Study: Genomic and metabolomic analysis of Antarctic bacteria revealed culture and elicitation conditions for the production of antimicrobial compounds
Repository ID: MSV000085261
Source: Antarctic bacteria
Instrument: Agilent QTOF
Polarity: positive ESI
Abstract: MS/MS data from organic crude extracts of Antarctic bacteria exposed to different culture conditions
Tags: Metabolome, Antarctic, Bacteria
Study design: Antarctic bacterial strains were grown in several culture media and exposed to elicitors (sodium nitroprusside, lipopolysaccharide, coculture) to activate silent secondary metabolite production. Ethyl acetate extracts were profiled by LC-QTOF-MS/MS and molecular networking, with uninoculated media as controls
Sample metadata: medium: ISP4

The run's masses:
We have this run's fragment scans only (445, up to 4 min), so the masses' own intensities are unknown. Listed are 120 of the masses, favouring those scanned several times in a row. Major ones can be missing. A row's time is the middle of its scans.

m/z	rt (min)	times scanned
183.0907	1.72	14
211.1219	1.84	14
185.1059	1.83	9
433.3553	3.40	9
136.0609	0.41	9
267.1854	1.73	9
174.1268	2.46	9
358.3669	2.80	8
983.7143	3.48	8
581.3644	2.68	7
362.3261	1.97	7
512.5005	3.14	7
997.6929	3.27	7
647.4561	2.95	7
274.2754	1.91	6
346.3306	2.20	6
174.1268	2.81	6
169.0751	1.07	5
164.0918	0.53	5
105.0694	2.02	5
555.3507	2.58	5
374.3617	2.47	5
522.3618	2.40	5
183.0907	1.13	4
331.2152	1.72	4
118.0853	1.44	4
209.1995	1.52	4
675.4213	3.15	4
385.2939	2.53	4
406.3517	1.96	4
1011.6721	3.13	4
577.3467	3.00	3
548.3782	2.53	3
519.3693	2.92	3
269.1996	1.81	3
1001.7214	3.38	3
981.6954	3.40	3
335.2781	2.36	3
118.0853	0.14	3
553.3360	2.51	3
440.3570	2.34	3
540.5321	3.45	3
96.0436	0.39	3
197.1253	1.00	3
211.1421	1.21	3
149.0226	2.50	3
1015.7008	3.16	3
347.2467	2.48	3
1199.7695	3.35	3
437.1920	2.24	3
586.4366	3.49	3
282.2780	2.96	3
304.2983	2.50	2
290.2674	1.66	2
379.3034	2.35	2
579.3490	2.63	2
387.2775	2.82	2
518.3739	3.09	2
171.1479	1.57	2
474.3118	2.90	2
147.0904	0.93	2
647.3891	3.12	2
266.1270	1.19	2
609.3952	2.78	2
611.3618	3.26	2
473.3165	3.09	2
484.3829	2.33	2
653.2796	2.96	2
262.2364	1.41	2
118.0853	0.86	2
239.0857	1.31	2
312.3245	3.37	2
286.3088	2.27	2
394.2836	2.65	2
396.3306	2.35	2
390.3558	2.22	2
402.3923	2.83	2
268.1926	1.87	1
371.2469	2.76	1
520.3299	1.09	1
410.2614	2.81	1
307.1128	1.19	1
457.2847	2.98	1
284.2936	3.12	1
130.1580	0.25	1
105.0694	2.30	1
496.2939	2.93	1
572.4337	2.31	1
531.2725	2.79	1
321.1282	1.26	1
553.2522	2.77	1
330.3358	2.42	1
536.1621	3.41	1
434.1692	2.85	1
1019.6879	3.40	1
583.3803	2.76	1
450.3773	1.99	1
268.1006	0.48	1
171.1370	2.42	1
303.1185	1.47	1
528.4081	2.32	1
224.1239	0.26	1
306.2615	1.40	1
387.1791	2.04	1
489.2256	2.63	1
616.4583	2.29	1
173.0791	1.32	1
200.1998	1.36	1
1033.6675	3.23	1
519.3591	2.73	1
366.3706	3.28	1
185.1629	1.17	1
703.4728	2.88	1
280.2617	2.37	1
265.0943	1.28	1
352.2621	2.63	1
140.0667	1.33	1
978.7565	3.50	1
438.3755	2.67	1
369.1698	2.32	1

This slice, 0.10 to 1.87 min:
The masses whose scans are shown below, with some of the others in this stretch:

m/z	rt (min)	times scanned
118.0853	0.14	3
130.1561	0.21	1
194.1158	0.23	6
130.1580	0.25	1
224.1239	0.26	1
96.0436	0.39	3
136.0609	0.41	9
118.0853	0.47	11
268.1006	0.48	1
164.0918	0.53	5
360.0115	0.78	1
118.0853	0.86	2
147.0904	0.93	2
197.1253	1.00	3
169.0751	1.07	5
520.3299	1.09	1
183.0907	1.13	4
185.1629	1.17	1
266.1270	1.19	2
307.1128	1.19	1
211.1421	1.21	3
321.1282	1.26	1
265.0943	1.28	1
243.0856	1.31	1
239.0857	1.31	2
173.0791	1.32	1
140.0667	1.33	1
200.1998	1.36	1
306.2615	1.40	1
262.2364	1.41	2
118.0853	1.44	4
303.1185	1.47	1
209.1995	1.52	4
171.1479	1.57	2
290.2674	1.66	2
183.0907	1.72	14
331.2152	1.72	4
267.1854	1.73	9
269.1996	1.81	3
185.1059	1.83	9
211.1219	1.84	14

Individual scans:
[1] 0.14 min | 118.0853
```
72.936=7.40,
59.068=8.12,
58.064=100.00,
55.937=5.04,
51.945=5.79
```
The ion is C5H12NO2+. Estimated probability 0.98.

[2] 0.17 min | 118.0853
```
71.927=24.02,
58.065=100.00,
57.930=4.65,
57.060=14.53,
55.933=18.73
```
The ion is C5H12NO2+. Estimated probability 0.97. Class: Carboxylic acids and derivatives.

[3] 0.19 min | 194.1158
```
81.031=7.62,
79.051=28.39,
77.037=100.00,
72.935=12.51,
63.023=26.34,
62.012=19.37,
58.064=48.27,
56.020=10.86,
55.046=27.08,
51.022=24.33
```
Assigned product ions: 77.037 C6H5+, 63.023 C5H3+, 58.064 C3H8N+. C11H16NO2+; most likely C11H15NO2 as [M+H]+. No structure assigned. Estimated probability 0.92.
Ranked candidates for C11H15NO2 [M+H]+: 3,4-Methylenedioxy-N-methylamphetamine (MDMA), CNC(C)Cc1ccc2c(c1)OCO2: 0.19; 1,3-Benzodioxolylbutanamine, CCC(N)Cc1ccc2c(c1)OCO2: 0.05; other: 0.76

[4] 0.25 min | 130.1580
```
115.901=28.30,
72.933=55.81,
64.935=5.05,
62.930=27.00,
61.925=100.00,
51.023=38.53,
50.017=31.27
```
Ion formula probably C8H20N+. A better scan would help confirm this. Some main peaks are unassigned, so the spectrum may be mixed.

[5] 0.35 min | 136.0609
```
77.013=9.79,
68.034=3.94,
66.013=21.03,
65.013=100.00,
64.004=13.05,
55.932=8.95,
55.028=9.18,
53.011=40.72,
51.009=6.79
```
Fragments: 77.013 C4HN2+, 65.013 C3HN2+. The ion is C5H6N5+. Estimated probability 1.00.

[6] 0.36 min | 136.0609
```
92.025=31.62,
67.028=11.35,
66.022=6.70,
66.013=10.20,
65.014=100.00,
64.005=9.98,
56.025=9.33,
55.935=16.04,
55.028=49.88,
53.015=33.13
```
Fragment formulas: 92.025 C4H2N3+, 67.028 C3H3N2+, 65.014 C3HN2+, 55.028 C2H3N2+, 53.015 C2HN2+. [M+H]+ of C5H5N5. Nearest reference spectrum Adenine, Nc1ncnc2[nH]cnc12; the fit is partial, so an isomer is as likely. Belongs to Organoheterocyclic compounds > Imidazopyrimidines.

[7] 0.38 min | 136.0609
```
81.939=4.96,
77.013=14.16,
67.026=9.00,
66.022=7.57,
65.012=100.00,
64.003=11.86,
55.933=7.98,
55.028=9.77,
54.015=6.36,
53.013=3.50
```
The ion is C5H6N5+. Estimated probability 1.00.

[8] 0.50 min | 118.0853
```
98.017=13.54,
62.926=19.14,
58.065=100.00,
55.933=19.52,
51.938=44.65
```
The ion is C5H12NO2+. Estimated probability 0.97.

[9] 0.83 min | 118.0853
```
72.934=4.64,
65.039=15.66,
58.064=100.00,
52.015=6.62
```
Fragment formulas: 65.039 C5H5+, 58.064 C3H8N+. The ion is C5H12NO2+. Estimated probability 0.98.

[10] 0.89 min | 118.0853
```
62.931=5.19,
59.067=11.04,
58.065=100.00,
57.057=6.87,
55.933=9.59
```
The ion is C5H12NO2+. Estimated probability 0.99.

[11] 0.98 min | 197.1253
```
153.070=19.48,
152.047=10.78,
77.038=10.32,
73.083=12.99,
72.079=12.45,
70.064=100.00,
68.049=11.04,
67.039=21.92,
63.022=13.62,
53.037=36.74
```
Small ions: 70.064 C4H8N+. Possible markers: 70.064 (proline immonium). No formula scored well. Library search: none.

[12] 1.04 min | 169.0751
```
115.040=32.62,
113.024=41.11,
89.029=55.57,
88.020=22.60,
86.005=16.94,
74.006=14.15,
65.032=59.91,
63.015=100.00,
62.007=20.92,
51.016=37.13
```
The ion is C11H9N2+. A better scan would help confirm this. Some main peaks are unassigned, so the spectrum may be mixed.

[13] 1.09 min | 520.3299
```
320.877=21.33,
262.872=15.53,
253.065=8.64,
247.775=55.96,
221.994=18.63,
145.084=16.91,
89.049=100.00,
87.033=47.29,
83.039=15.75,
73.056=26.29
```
Ion formula probably C22H50NO12+. A better scan would help confirm this. Some main peaks are unassigned, so the spectrum may be mixed.

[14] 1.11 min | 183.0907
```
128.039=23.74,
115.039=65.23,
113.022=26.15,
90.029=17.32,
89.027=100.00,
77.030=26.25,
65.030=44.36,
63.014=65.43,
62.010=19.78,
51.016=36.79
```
The ion is C12H11N2+. A better scan would help confirm this. Some main peaks are unassigned, so the spectrum may be mixed.

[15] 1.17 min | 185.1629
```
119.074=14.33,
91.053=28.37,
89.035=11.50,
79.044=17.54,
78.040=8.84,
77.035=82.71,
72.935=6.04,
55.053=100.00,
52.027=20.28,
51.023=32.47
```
Ion formula probably C10H21N2O+. A better scan would help confirm this. Estimated probability 0.72.

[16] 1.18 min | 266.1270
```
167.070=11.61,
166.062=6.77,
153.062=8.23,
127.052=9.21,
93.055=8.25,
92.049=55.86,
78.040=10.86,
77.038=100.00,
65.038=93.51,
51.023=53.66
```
Peaks explained: 92.049 C6H6N+, 77.038 C6H5+, 65.038 C5H5+, 51.023 C4H3+. C16H16N3O+; most likely C16H15N3O as [M+H]+. No structure assigned. Estimated probability 0.72.

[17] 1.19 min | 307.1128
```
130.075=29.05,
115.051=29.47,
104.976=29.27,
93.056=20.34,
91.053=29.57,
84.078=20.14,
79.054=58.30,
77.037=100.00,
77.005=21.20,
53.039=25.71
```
Small ions: 79.054 C6H7+, 53.039 C4H5+. No formula scored well. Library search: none.

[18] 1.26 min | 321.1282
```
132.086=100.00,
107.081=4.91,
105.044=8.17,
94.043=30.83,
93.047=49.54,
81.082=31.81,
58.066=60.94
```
Ion formula probably C12H14N10Na+. Another ion of the same compound would help confirm this. Estimated probability 0.54.

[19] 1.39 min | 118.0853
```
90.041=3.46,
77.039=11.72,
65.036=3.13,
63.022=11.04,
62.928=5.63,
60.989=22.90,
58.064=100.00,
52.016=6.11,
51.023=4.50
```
Peaks explained: 58.064 C3H8N+, 51.023 C4H3+. The ion is C5H12NO2+. Estimated probability 0.91.

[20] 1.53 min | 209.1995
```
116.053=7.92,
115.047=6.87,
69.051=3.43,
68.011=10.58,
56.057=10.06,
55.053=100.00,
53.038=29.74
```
Fragment formulas: 55.053 C4H7+, 53.038 C4H5+. The ion is C13H25N2+. Estimated probability 0.98.
Ranked candidates for C13H24N2 [M+H]+: N,N'-dicyclohexylmethanimidamide, C(=NC1CCCCC1)NC1CCCCC1: 0.14; other: 0.86

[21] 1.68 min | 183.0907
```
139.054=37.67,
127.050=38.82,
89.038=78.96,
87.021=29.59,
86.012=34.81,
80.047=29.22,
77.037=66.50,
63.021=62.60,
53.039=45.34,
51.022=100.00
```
Fragment formulas: 89.038 C7H5+, 77.037 C6H5+, 51.022 C4H3+. C12H11N2+; most likely C12H10N2 as [M+H]+. No structure assigned. Estimated probability 0.96.
Ranked candidates for C12H10N2 [M+H]+: 5,10-dihydrophenazine, c1ccc2c(c1)Nc1ccccc1N2: 0.07; 9H-carbazol-3-amine, Nc1ccc2[nH]c3ccccc3c2c1: 0.05; other: 0.88

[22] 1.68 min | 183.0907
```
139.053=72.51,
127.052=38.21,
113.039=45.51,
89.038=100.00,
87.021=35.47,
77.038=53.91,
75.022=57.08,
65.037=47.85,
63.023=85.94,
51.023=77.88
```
Assigned product ions: 89.038 C7H5+, 63.023 C5H3+, 51.023 C4H3+. C12H11N2+; most likely C12H10N2 as [M+H]+. No structure assigned. Estimated probability 0.96.
Ranked candidates for C12H10N2 [M+H]+: 5,10-dihydrophenazine, c1ccc2c(c1)Nc1ccccc1N2: 0.07; 9H-carbazol-3-amine, Nc1ccc2[nH]c3ccccc3c2c1: 0.05; other: 0.88

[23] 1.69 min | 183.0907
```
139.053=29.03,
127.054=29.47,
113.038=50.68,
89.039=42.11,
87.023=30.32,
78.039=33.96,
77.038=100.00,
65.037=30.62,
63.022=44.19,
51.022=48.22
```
Fragment formulas: 113.038 C9H5+, 89.039 C7H5+, 77.038 C6H5+, 65.037 C5H5+, 63.022 C5H3+, 51.022 C4H3+. C12H11N2+; most likely C12H10N2 as [M+H]+. No structure assigned. Estimated probability 0.96.
Ranked candidates for C12H10N2 [M+H]+: 5,10-dihydrophenazine, c1ccc2c(c1)Nc1ccccc1N2: 0.07; 9H-carbazol-3-amine, Nc1ccc2[nH]c3ccccc3c2c1: 0.05; other: 0.88

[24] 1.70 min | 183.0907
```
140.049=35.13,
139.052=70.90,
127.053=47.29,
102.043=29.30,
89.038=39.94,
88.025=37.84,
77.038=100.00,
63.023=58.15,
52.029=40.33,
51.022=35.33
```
C12H11N2+; most likely C12H10N2 as [M+H]+. No structure assigned. Estimated probability 0.95.

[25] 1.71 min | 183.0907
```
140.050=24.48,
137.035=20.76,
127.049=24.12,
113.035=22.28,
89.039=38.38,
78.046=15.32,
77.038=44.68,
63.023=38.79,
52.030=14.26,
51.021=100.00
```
Peaks explained: 140.050 C10H6N+, 89.039 C7H5+, 77.038 C6H5+, 63.023 C5H3+, 51.021 C4H3+. C12H11N2+; most likely C12H10N2 as [M+H]+. No structure assigned. Estimated probability 0.96.
Ranked candidates for C12H10N2 [M+H]+: 5,10-dihydrophenazine, c1ccc2c(c1)Nc1ccccc1N2: 0.07; 9H-carbazol-3-amine, Nc1ccc2[nH]c3ccccc3c2c1: 0.05; other: 0.88

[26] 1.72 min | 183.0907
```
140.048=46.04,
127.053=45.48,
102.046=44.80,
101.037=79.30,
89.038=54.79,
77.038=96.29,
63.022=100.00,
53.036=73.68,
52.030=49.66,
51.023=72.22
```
Fragments: 101.037 C8H5+, 77.038 C6H5+, 63.022 C5H3+, 51.023 C4H3+. C12H11N2+; most likely C12H10N2 as [M+H]+. No structure assigned. Estimated probability 0.91.
Ranked candidates for C12H10N2 [M+H]+: 5,10-dihydrophenazine, c1ccc2c(c1)Nc1ccccc1N2: 0.15; other: 0.85

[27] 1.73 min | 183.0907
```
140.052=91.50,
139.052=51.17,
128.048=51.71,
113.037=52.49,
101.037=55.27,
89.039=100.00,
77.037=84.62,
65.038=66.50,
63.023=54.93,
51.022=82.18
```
C12H11N2+; most likely C12H10N2 as [M+H]+. No structure assigned. Estimated probability 0.95.
Ranked candidates for C12H10N2 [M+H]+: 5,10-dihydrophenazine, c1ccc2c(c1)Nc1ccccc1N2: 0.07; 9H-carbazol-3-amine, Nc1ccc2[nH]c3ccccc3c2c1: 0.05; other: 0.88

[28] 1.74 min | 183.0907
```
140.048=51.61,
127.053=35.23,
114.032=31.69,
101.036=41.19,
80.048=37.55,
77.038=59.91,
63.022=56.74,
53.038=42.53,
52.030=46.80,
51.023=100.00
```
Assigned ions: 140.048 C10H6N+, 77.038 C6H5+, 63.022 C5H3+, 51.023 C4H3+. C12H11N2+; most likely C12H10N2 as [M+H]+. No structure assigned. Estimated probability 0.96.
Ranked candidates for C12H10N2 [M+H]+: 5,10-dihydrophenazine, c1ccc2c(c1)Nc1ccccc1N2: 0.07; 9H-carbazol-3-amine, Nc1ccc2[nH]c3ccccc3c2c1: 0.05; other: 0.88

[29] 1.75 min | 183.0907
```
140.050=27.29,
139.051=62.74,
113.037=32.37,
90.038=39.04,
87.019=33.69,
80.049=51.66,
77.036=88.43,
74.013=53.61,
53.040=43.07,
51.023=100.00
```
C12H11N2+; most likely C12H10N2 as [M+H]+. No structure assigned. Estimated probability 0.95.
Ranked candidates for C12H10N2 [M+H]+: 5,10-dihydrophenazine, c1ccc2c(c1)Nc1ccccc1N2: 0.07; 9H-carbazol-3-amine, Nc1ccc2[nH]c3ccccc3c2c1: 0.05; other: 0.88

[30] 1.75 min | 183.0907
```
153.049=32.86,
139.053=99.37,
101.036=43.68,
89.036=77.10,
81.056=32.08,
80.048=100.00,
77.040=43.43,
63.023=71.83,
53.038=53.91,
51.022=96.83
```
C12H11N2+; most likely C12H10N2 as [M+H]+. No structure assigned. Estimated probability 0.95.
Ranked candidates for C12H10N2 [M+H]+: 5,10-dihydrophenazine, c1ccc2c(c1)Nc1ccccc1N2: 0.07; 9H-carbazol-3-amine, Nc1ccc2[nH]c3ccccc3c2c1: 0.05; other: 0.88

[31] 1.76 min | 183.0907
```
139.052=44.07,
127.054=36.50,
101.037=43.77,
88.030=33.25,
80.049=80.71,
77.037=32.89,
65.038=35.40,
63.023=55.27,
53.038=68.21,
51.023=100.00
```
Assigned product ions: 80.049 C5H6N+, 63.023 C5H3+, 53.038 C4H5+, 51.023 C4H3+. C12H11N2+; most likely C12H10N2 as [M+H]+. No structure assigned. Estimated probability 0.94.
Ranked candidates for C12H10N2 [M+H]+: 5,10-dihydrophenazine, c1ccc2c(c1)Nc1ccccc1N2: 0.25; 4-N-phenylcyclohexa-2,5-diene-1,4-diimine, N=C1C=CC(=Nc2ccccc2)C=C1: 0.04; 9H-carbazol-3-amine, Nc1ccc2[nH]c3ccccc3c2c1: 0.04; other: 0.67

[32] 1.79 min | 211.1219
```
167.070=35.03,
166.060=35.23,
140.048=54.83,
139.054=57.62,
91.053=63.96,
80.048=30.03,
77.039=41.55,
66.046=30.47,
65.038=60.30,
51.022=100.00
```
Fragment formulas: 139.054 C11H7+, 91.053 C7H7+, 65.038 C5H5+, 51.022 C4H3+. C14H15N2+; most likely C14H14N2 as [M+H]+. No structure assigned. Estimated probability 0.88.
Ranked candidates for C14H14N2 [M+H]+: N,N-diphenylaziridin-1-amine, c1ccc(N(c2ccccc2)N2CC2)cc1: 0.07; 2-ethenyl-1,1-diphenylhydrazine, C=CNN(c1ccccc1)c1ccccc1: 0.05; other: 0.88

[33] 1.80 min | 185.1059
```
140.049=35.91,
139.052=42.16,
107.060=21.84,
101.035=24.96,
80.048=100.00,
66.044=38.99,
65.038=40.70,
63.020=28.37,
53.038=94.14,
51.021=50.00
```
Fragments: 80.048 C5H6N+, 65.038 C5H5+, 53.038 C4H5+, 51.021 C4H3+. C12H13N2+; most likely C12H12N2 as [M+H]+. No structure assigned. Estimated probability 0.97.

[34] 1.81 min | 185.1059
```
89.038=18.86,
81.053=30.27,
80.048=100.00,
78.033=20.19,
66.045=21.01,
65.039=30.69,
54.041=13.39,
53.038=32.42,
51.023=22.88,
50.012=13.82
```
C12H13N2+; most likely C12H12N2 as [M+H]+. No structure assigned. Estimated probability 0.96.

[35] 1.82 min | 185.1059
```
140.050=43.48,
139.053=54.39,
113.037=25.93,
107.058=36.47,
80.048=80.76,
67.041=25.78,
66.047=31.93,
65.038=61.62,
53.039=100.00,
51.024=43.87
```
Assigned ions: 80.048 C5H6N+, 53.039 C4H5+. C12H13N2+; most likely C12H12N2 as [M+H]+. No structure assigned. Estimated probability 0.97.

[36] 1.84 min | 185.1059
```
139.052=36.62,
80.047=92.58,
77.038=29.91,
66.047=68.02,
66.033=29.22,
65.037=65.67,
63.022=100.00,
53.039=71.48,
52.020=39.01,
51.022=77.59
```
Assigned product ions: 77.038 C6H5+, 65.037 C5H5+, 63.022 C5H3+, 53.039 C4H5+, 52.020 C3H2N+, 51.022 C4H3+. C12H13N2+; most likely C12H12N2 as [M+H]+. No structure assigned. Estimated probability 0.95.

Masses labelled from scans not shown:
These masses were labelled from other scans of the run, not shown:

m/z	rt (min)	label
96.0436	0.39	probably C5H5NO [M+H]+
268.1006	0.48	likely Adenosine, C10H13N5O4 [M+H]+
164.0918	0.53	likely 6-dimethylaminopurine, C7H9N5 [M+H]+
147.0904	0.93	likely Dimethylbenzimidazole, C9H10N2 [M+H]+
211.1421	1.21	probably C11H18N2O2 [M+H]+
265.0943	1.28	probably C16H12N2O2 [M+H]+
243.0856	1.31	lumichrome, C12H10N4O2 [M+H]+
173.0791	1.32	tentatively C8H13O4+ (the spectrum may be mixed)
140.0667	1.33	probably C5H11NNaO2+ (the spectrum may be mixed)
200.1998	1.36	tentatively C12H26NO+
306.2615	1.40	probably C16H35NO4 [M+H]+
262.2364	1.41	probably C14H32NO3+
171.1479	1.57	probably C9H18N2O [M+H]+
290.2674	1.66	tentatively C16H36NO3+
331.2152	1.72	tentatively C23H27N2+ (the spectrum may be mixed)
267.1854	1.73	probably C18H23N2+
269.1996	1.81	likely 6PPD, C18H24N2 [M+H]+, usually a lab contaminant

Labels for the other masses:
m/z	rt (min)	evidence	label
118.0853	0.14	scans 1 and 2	C5H12NO2+
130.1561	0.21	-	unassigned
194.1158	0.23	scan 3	probably C11H15NO2 [M+H]+
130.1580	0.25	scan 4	tentatively C8H20N+ (the spectrum may be mixed)
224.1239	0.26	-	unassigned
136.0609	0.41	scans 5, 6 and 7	tentatively Adenine or an isomer, C5H5N5 [M+H]+
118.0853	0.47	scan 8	C5H12NO2+
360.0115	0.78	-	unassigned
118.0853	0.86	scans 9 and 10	C5H12NO2+
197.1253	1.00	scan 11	unassigned
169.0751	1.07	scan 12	probably C11H9N2+ (the spectrum may be mixed)
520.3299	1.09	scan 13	tentatively C22H50NO12+ (the spectrum may be mixed)
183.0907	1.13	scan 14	probably C12H11N2+ (the spectrum may be mixed)
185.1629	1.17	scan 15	tentatively C10H21N2O+
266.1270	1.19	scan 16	probably C16H15N3O [M+H]+
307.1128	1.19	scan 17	unassigned
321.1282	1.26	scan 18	tentatively C12H14N10Na+
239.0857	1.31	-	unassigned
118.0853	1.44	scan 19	C5H12NO2+
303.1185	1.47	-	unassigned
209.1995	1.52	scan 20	C13H25N2+
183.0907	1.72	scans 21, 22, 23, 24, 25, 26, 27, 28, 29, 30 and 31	probably C12H10N2 [M+H]+
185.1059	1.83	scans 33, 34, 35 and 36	probably C12H12N2 [M+H]+
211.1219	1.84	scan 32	probably C14H14N2 [M+H]+